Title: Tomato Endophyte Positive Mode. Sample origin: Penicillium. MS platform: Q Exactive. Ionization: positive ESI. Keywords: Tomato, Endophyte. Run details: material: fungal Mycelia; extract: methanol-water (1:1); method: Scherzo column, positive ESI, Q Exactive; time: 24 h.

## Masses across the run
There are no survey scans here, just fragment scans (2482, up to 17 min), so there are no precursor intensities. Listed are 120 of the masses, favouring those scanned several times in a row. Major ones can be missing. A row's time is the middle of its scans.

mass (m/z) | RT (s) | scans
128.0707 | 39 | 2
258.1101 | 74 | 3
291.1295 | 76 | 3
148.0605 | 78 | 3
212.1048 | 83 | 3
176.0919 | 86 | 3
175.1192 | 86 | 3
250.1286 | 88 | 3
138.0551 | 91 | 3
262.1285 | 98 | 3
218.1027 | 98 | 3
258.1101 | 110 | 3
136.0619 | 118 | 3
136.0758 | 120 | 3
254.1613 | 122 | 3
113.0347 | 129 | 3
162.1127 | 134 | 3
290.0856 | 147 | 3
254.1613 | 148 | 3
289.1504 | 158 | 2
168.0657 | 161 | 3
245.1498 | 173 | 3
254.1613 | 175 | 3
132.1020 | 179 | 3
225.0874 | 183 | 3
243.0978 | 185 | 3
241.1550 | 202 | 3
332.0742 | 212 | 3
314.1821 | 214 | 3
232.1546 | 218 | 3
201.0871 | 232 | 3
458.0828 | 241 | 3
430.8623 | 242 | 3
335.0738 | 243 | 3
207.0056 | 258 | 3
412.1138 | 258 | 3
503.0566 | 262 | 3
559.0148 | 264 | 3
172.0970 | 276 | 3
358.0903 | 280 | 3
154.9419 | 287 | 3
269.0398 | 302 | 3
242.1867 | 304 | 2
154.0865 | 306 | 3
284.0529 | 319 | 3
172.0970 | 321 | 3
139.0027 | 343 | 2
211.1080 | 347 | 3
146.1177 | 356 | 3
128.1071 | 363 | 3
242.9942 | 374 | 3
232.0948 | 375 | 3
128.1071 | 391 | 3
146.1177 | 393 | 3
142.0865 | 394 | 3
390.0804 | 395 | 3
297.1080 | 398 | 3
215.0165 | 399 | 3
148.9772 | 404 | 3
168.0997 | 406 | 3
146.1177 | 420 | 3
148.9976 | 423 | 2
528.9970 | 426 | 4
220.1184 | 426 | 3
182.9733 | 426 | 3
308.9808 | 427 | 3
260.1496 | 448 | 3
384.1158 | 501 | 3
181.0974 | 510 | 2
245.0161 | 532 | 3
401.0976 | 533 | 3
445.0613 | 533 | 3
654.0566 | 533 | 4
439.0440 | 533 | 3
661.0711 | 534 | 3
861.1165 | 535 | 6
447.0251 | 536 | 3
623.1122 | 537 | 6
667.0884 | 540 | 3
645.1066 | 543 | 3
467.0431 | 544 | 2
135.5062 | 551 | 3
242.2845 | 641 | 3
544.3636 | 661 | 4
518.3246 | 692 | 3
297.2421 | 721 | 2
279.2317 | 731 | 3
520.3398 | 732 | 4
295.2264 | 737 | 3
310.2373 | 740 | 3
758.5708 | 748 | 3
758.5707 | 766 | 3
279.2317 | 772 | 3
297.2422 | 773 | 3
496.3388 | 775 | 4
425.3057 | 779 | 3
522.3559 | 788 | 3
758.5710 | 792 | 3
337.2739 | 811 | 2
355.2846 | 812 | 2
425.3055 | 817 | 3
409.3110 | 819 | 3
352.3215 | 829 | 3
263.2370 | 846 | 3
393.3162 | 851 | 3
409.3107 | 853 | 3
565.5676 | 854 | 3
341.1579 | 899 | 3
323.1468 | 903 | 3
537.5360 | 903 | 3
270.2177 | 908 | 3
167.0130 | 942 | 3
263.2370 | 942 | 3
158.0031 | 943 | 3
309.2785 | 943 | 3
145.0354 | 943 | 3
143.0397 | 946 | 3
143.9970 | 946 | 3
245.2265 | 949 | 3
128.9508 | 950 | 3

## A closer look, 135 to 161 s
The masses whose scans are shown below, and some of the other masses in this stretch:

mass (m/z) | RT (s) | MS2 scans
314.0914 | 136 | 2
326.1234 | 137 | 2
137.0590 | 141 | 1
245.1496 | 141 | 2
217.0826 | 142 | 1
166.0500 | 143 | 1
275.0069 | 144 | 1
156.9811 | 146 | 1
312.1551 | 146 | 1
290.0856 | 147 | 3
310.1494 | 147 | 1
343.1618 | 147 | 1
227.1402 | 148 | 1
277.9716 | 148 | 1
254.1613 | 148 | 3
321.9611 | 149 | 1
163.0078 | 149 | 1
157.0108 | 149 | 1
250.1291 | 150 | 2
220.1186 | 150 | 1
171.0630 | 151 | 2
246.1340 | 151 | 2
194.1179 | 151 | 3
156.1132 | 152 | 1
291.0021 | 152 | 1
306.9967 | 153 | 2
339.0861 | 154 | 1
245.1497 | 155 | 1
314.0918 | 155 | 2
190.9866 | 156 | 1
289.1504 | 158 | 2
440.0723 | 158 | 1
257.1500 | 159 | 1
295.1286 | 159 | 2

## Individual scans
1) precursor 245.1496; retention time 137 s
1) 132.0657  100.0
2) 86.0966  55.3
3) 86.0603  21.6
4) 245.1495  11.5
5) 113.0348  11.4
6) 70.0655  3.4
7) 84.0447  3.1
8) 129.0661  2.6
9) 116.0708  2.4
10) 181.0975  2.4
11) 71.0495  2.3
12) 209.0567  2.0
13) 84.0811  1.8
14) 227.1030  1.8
[M+H]+ of C11H20N2O4; a weak lead is CC(C)CC(N)C(=O)N1CC(O)CC1C(=O)O or something close to it. Estimated probability 0.69.
Fragment ions: 86.0603 C4H8NO+; 86.0966 C5H12N+; 113.0348 C4H5N2O2+; 132.0657 C5H10NO3+; 245.1495 C11H21N2O4+ (precursor)

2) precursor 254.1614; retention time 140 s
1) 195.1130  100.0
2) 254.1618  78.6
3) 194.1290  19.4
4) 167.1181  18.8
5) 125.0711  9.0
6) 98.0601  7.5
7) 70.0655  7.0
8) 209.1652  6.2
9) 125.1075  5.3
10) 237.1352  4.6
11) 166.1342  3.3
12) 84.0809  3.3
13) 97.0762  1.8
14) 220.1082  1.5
[M+H]+ of C11H19N5O2; a weak lead is Verpacamide A, NC(N)=NCCCC1NC(=O)C2CCCN2C1=O or something close to it. Estimated probability 0.60. Class: Carboxylic acids and derivatives.
Fragment ions: 70.0655 C4H8N+; 98.0601 C5H8NO+; 125.0711 C6H9N2O+; 125.1075 C7H13N2+; 167.1181 C9H15N2O+ (C2H5N3O lost); 194.1290 C10H16N3O+ (CH4N2O lost); 195.1130 C10H15N2O2+ (CH5N3 lost); 237.1352 C11H17N4O2+ (NH3 lost); 254.1618 C11H20N5O2+ (precursor)

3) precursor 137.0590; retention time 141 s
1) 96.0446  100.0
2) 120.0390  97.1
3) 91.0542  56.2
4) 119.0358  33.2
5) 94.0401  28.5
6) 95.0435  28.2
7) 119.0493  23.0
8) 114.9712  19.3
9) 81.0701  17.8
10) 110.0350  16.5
Losses from the precursor: H2O to 119.0493, CH2O2 to 91.0542. By mass alone: 110.0350 C4H4N3O+, 96.0446 C5H6NO+, 94.0401 C4H4N3+, 91.0542 C7H7+, 81.0701 C6H9+. Often a marker: 91.0542 (benzyl or tropylium); isomers are possible. No confident formula. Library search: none.

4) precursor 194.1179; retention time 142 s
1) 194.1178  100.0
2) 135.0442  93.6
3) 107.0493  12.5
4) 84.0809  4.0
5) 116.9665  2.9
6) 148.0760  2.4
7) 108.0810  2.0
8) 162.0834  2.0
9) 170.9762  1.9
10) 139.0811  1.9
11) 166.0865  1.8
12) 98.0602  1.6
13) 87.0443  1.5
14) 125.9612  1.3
The ion is C11H16NO2+. Estimated probability 0.99.
Fragment ions: 84.0809 C5H10N+; 107.0493 C7H7O+ (C4H9NO lost); 135.0442 C8H7O2+ (C3H9N lost); 194.1178 C11H16NO2+ (precursor)

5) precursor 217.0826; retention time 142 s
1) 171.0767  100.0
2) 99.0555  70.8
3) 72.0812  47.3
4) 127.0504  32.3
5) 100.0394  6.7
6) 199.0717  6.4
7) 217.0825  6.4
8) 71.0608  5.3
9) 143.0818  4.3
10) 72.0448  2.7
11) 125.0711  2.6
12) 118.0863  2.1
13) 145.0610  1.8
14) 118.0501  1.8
C8H13N2O5+; most likely C8H12N2O5 as [M+H]+. No structure assigned. Estimated probability 0.77.
Fragment ions: 71.0608 C3H7N2+; 72.0812 C4H10N+; 99.0555 C4H7N2O+; 100.0394 C4H6NO2+; 127.0504 C5H7N2O2+ (C3H6O3 lost); 143.0818 C6H11N2O2+ (C2H2O3 lost); 171.0767 C7H11N2O3+ (CH2O2 lost); 199.0717 C8H11N2O4+ (H2O lost); 217.0825 C8H13N2O5+ (precursor)
Candidates for C8H12N2O5 [M+H]+, with the chance of each: 0.20 CC1NC(=O)C(CC(O)C(=O)O)NC1=O (in silico); 0.80 something else

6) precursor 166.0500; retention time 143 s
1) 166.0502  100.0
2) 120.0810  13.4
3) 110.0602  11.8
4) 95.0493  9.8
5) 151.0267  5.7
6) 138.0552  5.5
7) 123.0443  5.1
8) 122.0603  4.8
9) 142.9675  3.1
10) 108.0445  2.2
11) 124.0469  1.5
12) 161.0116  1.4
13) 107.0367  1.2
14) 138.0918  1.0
C8H8NO3+; most likely C8H7NO3 as [M+H]+. No structure assigned. Estimated probability 0.87.
Fragment ions: 95.0493 C6H7O+ (C2HNO2 lost); 108.0445 C6H6NO+ (C2H2O2 lost); 110.0602 C6H8NO+ (C2O2 lost); 122.0603 C7H8NO+ (CO2 lost); 123.0443 C7H7O2+ (HNCO lost); 138.0552 C7H8NO2+ (CO lost); 151.0267 C7H5NO3+•; 166.0502 C8H8NO3+ (precursor)
Candidates for C8H7NO3 [M+H]+, with the chance of each: 0.45 Coixol, COc1ccc2nc(O)oc2c1; 0.11 5-methoxy-3H-1,3-benzoxazol-2-one, COc1ccc2oc(=O)[nH]c2c1; 0.44 something else

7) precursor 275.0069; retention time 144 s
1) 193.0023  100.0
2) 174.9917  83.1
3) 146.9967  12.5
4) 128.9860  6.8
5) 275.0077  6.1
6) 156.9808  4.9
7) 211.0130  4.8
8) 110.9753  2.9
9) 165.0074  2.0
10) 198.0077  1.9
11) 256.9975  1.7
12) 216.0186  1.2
Reads as metal adduct ion. Estimated probability 0.89.

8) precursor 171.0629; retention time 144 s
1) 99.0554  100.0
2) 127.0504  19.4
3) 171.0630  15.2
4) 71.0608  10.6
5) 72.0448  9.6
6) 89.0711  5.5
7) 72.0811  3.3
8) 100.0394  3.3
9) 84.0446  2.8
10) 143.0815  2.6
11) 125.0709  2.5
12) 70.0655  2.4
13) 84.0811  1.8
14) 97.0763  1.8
Best ion formula, uncertain: C6H12NaO4+. The call may need more than this one scan. Some main peaks are unassigned, so the spectrum may be mixed.

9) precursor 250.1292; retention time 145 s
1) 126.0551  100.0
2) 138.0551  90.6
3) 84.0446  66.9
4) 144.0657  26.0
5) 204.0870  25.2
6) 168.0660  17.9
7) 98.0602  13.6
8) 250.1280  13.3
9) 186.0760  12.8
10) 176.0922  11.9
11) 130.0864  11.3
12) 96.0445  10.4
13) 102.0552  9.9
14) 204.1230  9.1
[M+H]+ of C10H19NO6; a weak lead is CCOC1OC(CO)C(O)C(O)C1NC(C)=O or something close to it. Estimated probability 0.52.
Fragment ions: 84.0446 C4H6NO+; 96.0445 C5H6NO+; 98.0602 C5H8NO+; 102.0552 C4H8NO2+; 126.0551 C6H8NO2+; 130.0864 C6H12NO2+; 138.0551 C7H8NO2+; 144.0657 C6H10NO3+; 168.0660 C8H10NO3+; 176.0922 C7H14NO4+ (C3H6O2 lost); 186.0760 C8H12NO4+; 204.0870 C8H14NO5+ (C2H6O lost); 204.1230 C9H18NO4+ (CH2O2 lost); 250.1280 C10H20NO6+ (precursor)
Candidates for C10H19NO6 [M+H]+, with the chance of each: 0.48 CCOC1OC(CO)C(O)C(O)C1NC(C)=O; 0.52 something else

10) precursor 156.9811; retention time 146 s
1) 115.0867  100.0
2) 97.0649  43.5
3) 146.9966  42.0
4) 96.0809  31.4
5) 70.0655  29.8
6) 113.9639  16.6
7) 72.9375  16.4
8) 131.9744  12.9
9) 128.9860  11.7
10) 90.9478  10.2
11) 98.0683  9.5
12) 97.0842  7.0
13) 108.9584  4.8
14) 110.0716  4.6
Losses from the precursor: CO to 128.9860. No confident formula. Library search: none.

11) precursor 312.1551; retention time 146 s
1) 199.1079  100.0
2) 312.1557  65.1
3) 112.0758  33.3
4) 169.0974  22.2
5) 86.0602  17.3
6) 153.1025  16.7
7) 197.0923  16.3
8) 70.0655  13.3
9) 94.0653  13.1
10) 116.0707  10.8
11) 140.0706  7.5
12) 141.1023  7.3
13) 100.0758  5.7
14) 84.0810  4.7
Best ion formula, uncertain: C14H22N3O5+. Estimated probability 0.89.
Fragment ions: 70.0655 C4H8N+; 84.0810 C5H10N+; 86.0602 C4H8NO+; 94.0653 C6H8N+; 100.0758 C5H10NO+; 112.0758 C6H10NO+; 116.0707 C5H10NO2+; 140.0706 C7H10NO2+; 141.1023 C7H13N2O+; 153.1025 C8H13N2O+; 169.0974 C8H13N2O2+; 197.0923 C9H13N2O3+; 199.1079 C9H15N2O3+; 312.1557 C14H22N3O5+ (precursor)
Candidates for C14H21N3O5 [M+H]+, with the chance of each: 0.15 CC(=O)N1CCCC1C(=O)NCC(=O)N1CCCC1C(=O)O; 0.85 something else

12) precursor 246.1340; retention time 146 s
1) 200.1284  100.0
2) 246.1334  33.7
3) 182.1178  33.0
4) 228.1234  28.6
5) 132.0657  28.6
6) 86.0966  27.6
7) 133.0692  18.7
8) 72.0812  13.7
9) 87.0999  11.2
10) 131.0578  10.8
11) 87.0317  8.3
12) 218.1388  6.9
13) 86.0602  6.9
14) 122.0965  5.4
The ion is C11H20NO5+. Estimated probability 1.00.
Fragment ions: 72.0812 C4H10N+; 86.0602 C4H8NO+; 86.0966 C5H12N+; 122.0965 C8H12N+; 132.0657 C5H10NO3+; 182.1178 C10H16NO2+ (CH2O2 + H2O lost); 200.1284 C10H18NO3+ (CH2O2 lost); 218.1388 C10H20NO4+ (CO lost); 228.1234 C11H18NO4+ (H2O lost); 246.1334 C11H20NO5+ (precursor)

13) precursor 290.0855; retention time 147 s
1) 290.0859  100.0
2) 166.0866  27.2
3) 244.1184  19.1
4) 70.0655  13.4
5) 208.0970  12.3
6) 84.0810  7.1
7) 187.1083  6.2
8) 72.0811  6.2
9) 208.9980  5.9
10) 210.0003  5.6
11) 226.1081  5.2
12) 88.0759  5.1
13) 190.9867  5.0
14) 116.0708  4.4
By mass alone: 116.0708 C5H10NO2+, 88.0759 C4H10NO+, 84.0810 C5H10N+, 72.0811 C4H10N+, 70.0655 C4H8N+. Often a marker: 84.0810 (lysine or pipecolate immonium), 70.0655 (proline immonium); isomers are possible. No confident formula. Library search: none.

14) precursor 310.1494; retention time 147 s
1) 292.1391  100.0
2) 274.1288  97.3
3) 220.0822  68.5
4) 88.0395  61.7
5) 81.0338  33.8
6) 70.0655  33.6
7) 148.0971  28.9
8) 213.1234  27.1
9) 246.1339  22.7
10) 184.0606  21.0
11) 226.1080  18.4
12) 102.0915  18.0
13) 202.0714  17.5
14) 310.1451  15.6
C12H24NO8+; most likely C12H23NO8 as [M+H]+. No structure assigned. Estimated probability 0.96.
Fragment ions: 70.0655 C4H8N+; 81.0338 C5H5O+; 88.0395 C3H6NO2+; 102.0915 C5H12NO+; 148.0971 C6H14NO3+; 220.0822 C8H14NO6+ (C4H10O2 lost); 226.1080 C11H16NO4+; 246.1339 C11H20NO5+ (CH2O2 + H2O lost); 274.1288 C12H20NO6+ (2 H2O lost); 292.1391 C12H22NO7+ (H2O lost)

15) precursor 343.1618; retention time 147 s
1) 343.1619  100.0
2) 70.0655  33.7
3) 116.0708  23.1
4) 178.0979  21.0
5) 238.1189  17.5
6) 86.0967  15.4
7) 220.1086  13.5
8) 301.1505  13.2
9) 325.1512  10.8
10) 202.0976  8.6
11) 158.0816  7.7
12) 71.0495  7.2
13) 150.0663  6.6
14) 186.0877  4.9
C14H23N4O6+; most likely C14H22N4O6 as [M+H]+. No structure assigned. Estimated probability 0.80.
Fragment ions: 70.0655 C4H8N+; 71.0495 C4H7O+; 86.0967 C5H12N+; 116.0708 C5H10NO2+; 150.0663 C7H8N3O+; 158.0816 C7H12NO3+; 178.0979 C9H12N3O+; 186.0877 C7H12N3O3+; 202.0976 C11H12N3O+; 220.1086 C11H14N3O2+; 238.1189 C11H16N3O3+; 301.1505 C12H21N4O5+ (C2H2O lost); 325.1512 C14H21N4O5+ (H2O lost); 343.1619 C14H23N4O6+ (precursor)

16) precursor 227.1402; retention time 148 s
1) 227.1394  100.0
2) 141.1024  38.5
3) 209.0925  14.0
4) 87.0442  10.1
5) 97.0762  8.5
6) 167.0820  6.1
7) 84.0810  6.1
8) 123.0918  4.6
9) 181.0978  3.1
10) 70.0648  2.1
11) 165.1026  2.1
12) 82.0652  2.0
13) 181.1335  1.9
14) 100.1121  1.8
Best ion formula, uncertain: C11H19N2O3+. The call may need more than this one scan. Estimated probability 0.53.
Fragment ions: 70.0648 C4H8N+; 82.0652 C5H8N+; 84.0810 C5H10N+; 87.0442 C4H7O2+; 97.0762 C5H9N2+; 100.1121 C6H14N+; 123.0918 C7H11N2+; 141.1024 C7H13N2O+ (C4H6O2 lost); 165.1026 C9H13N2O+ (C2H6O2 lost); 167.0820 C8H11N2O2+ (C3H8O lost); 181.0978 C9H13N2O2+ (C2H6O lost); 181.1335 C10H17N2O+ (CH2O2 lost); 227.1394 C11H19N2O3+ (precursor)

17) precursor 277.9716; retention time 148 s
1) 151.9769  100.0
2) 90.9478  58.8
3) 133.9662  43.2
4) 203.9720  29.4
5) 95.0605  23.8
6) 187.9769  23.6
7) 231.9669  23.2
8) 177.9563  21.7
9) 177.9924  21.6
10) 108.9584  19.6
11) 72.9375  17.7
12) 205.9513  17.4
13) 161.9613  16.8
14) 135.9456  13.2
Reads as inorganic or metal-containing ion. Estimated probability 0.80.

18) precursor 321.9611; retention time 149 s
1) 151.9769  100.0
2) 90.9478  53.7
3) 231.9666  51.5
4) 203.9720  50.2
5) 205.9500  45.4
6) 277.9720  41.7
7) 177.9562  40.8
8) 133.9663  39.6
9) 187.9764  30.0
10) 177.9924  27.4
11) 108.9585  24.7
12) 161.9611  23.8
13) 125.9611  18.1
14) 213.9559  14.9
Reads as inorganic or metal-containing ion. Estimated probability 0.80.

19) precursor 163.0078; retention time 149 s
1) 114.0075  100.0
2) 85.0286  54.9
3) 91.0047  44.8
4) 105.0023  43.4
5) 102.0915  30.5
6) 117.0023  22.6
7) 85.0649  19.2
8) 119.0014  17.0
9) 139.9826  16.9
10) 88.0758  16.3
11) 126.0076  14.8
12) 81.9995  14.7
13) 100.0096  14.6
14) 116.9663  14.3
Losses from the precursor: CH2O2 to 117.0023, C2H6O to 116.9663. By mass alone: 85.0286 C4H5O2+. No confident formula. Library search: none.

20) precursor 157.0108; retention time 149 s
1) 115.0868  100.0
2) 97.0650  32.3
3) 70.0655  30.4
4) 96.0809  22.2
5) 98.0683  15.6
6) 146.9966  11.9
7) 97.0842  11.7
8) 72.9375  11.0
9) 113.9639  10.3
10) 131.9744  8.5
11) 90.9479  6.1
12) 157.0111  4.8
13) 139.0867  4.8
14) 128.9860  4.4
No confident formula. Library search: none.

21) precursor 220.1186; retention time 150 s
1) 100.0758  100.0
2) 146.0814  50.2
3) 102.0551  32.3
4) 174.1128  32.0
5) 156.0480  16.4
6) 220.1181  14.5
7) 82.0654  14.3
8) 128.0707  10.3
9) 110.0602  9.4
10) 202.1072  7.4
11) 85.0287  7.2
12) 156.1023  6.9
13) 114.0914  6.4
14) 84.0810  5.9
[M+H]+ of C9H17NO5; a weak lead is CC(C)C(NC(C(=O)O)C(C)O)C(=O)O or something close to it. Estimated probability 0.56.
Fragment ions: 82.0654 C5H8N+; 84.0810 C5H10N+; 85.0287 C4H5O2+; 100.0758 C5H10NO+; 102.0551 C4H8NO2+; 110.0602 C6H8NO+; 114.0914 C6H12NO+; 128.0707 C6H10NO2+ (C3H8O3 lost); 146.0814 C6H12NO3+ (C3H6O2 lost); 156.1023 C8H14NO2+ (CH2O2 + H2O lost); 174.1128 C8H16NO3+ (CH2O2 lost); 202.1072 C9H16NO4+ (H2O lost); 220.1181 C9H18NO5+ (precursor)
Candidates for C9H17NO5 [M+H]+, with the chance of each: 0.25 CC(C)C(NC(C(=O)O)C(C)O)C(=O)O; 0.03 CCCC(NC(C(=O)O)C(C)O)C(=O)O (in silico); 0.72 something else

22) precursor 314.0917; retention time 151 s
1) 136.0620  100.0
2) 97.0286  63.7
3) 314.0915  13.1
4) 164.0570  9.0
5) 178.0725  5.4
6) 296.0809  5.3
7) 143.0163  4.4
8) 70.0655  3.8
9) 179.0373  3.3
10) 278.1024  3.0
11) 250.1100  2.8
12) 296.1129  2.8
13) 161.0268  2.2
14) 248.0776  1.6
Tentative: 5'-Deoxy-5'-(methylsulfinyl)adenosine (C11H15N5O4S, [M+H]+), CS(=O)CC1OC(n2cnc3c(N)ncnc32)C(O)C1O, or a close isomer. Belongs to Nucleosides, nucleotides, and analogues / 5'-deoxyribonucleosides.
Fragment ions: 70.0655 C4H8N+; 97.0286 C5H5O2+; 136.0620 C5H6N5+; 143.0163 C6H7O2S+; 164.0570 C6H6N5O+; 178.0725 C7H8N5O+; 314.0915 C11H16N5O4S+ (precursor)

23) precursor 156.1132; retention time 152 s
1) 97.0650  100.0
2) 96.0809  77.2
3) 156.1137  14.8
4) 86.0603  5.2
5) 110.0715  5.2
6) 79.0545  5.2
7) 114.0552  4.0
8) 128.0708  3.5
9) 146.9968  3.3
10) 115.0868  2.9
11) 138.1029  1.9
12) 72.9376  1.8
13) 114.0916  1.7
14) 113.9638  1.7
The ion is C7H14N3O+. Estimated probability 0.99.
Fragment ions: 79.0545 C6H7+ (CH7N3O lost); 86.0603 C4H8NO+ (C3H6N2 lost); 96.0809 C6H10N+ (CH4N2O lost); 97.0650 C6H9O+ (CH5N3 lost); 110.0715 C5H8N3+ (C2H6O lost); 156.1137 C7H14N3O+ (precursor)

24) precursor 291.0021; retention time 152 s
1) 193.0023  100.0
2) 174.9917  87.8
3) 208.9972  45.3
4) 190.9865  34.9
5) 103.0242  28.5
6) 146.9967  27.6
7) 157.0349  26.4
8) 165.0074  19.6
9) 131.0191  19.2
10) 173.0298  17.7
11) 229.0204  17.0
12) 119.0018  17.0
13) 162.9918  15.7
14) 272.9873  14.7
No confident formula. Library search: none.

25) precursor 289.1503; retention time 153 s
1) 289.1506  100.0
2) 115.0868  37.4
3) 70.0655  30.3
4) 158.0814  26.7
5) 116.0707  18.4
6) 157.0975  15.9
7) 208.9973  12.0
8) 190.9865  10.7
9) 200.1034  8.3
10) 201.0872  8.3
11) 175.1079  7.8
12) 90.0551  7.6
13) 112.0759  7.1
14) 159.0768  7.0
C11H21N4O5+; most likely C11H20N4O5 as [M+H]+. No structure assigned. Estimated probability 0.91.
Fragment ions: 70.0655 C4H8N+; 90.0551 C3H8NO2+; 112.0759 C6H10NO+; 115.0868 C5H11N2O+; 116.0707 C5H10NO2+; 157.0975 C7H13N2O2+; 158.0814 C7H12NO3+; 159.0768 C6H11N2O3+; 175.1079 C7H15N2O3+; 200.1034 C8H14N3O3+ (C3H7NO2 lost); 201.0872 C8H13N2O4+ (C3H8N2O lost); 289.1506 C11H21N4O5+ (precursor)

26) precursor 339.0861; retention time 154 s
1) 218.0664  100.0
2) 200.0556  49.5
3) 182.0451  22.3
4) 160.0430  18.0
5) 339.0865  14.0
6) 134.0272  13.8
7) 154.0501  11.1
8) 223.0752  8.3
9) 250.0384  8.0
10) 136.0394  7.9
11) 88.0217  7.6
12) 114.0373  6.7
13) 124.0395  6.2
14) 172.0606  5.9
Formula candidates: C11H19N2O8S+ 0.88. The first would be C11H18N2O8S as [M+H]+. Assuming C11H19N2O8S+: fragments: 250.0384 C8H12NO6S+, 223.0752 C7H15N2O4S+, 218.0664 C8H12NO6+, 200.0556 C8H10NO5+, 182.0451 C8H8NO4+, 172.0606 C7H10NO4+, 160.0430 C6H10NO2S+, 154.0501 C7H8NO3+, 136.0394 C7H6NO2+, 134.0272 C4H8NO2S+, 124.0395 C6H6NO2+, 114.0373 C5H8NS+, 88.0217 C3H6NS+. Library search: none.

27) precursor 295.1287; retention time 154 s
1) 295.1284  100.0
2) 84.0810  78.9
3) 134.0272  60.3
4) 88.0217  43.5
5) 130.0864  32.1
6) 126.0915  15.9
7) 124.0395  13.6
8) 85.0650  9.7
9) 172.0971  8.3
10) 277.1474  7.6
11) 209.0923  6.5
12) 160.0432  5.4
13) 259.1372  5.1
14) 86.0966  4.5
C14H19N2O5+; most likely C14H18N2O5 as [M+H]+. No structure assigned. This scan alone may not settle the call. Estimated probability 0.73.
Fragment ions: 84.0810 C5H10N+; 85.0650 C5H9O+; 86.0966 C5H12N+; 124.0395 C6H6NO2+; 126.0915 C7H12NO+; 130.0864 C6H12NO2+; 172.0971 C8H14NO3+; 209.0923 C10H13N2O3+ (C4H6O2 lost); 295.1284 C14H19N2O5+ (precursor)
Candidates for C14H18N2O5 [M+H]+, with the chance of each: 0.13 CC(=O)NC(CCCC[n+]1cccc(C(=O)[O-])c1)C(=O)O (in silico); 0.87 something else

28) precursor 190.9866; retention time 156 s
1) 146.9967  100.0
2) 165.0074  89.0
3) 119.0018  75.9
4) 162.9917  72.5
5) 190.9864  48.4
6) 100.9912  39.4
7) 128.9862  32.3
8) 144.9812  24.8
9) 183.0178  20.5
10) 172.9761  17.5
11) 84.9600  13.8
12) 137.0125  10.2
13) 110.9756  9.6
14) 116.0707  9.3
Likely calcium adduct ion: CaC4H7O6+. Estimated probability 0.96.

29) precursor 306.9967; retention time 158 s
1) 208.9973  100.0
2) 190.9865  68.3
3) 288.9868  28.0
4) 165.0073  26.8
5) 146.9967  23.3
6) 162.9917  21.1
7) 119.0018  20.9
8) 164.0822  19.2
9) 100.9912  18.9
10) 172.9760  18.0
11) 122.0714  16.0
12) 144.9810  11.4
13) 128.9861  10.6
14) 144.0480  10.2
Likely calcium adduct ion: CaC8H11O10+. Estimated probability 0.92.

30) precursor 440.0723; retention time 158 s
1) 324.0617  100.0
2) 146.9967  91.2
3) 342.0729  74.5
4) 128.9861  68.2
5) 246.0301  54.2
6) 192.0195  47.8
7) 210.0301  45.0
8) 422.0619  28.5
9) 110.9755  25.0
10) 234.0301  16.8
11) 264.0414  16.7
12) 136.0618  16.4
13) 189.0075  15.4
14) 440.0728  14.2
Losses from the precursor: H2O to 422.0619, C6H8O6 to 264.0414. By mass alone: 136.0618 C5H6N5+. Often a marker: 136.0618 (protonated adenine); isomers are possible. Formula candidates: C12H18N5O11S+ 0.18. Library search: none.

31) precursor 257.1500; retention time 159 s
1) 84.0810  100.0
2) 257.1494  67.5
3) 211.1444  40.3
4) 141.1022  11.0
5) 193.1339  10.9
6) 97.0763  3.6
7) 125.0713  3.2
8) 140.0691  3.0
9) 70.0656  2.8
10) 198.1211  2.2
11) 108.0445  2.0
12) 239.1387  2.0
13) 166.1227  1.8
The ion is C12H21N2O4+. Estimated probability 0.99. Class: Carboxylic acids and derivatives.
Fragment ions: 84.0810 C5H10N+; 141.1022 C7H13N2O+; 193.1339 C11H17N2O+ (CH2O2 + H2O lost); 211.1444 C11H19N2O2+ (CH2O2 lost); 257.1494 C12H21N2O4+ (precursor)

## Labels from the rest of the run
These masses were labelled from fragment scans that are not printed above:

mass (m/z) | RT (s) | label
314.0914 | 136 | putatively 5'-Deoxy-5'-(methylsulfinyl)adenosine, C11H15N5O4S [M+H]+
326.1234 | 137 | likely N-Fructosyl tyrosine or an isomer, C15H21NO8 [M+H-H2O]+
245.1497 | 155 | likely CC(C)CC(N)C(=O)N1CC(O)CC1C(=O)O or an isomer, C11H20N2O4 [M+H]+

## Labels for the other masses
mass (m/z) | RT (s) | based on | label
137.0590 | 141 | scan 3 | unknown
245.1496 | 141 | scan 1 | tentatively CC(C)CC(N)C(=O)N1CC(O)CC1C(=O)O or an isomer, C11H20N2O4 [M+H]+
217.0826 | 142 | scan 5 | probably C8H12N2O5 [M+H]+
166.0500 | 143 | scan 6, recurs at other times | probably C8H7NO3 [M+H]+ (perhaps background, or a peak's tail)
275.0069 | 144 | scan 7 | probably a metal adduct ion
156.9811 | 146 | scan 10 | unknown
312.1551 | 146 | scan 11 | tentatively C14H22N3O5+
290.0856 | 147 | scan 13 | unknown
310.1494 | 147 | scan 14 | probably C12H23NO8 [M+H]+
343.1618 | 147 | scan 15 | probably C14H22N4O6 [M+H]+
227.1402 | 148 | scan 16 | tentatively C11H19N2O3+
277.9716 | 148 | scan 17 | probably an inorganic or metal-containing ion
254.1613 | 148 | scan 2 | tentatively Verpacamide A or an isomer, C11H19N5O2 [M+H]+
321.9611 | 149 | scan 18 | probably an inorganic or metal-containing ion
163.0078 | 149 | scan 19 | unknown
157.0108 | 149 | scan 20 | unknown
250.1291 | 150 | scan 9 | tentatively CCOC1OC(CO)C(O)C(O)C1NC(C)=O or an isomer, C10H19NO6 [M+H]+
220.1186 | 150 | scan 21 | tentatively CC(C)C(NC(C(=O)O)C(C)O)C(=O)O or an isomer, C9H17NO5 [M+H]+
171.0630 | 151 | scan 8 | tentatively C6H12NaO4+ (the spectrum may be mixed)
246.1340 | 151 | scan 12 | C11H20NO5+
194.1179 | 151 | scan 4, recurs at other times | C11H16NO2+ (perhaps background, or a peak's tail)
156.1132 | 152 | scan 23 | C7H14N3O+
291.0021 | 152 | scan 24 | unknown
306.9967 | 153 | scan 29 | probably a calcium adduct ion
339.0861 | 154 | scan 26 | unknown
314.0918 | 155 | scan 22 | tentatively 5'-Deoxy-5'-(methylsulfinyl)adenosine or an isomer, C11H15N5O4S [M+H]+
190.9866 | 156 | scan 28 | probably a calcium adduct ion
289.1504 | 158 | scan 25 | probably C11H20N4O5 [M+H]+
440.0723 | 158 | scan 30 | unknown
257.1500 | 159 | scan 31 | C12H21N2O4+
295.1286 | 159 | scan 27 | probably C14H18N2O5 [M+H]+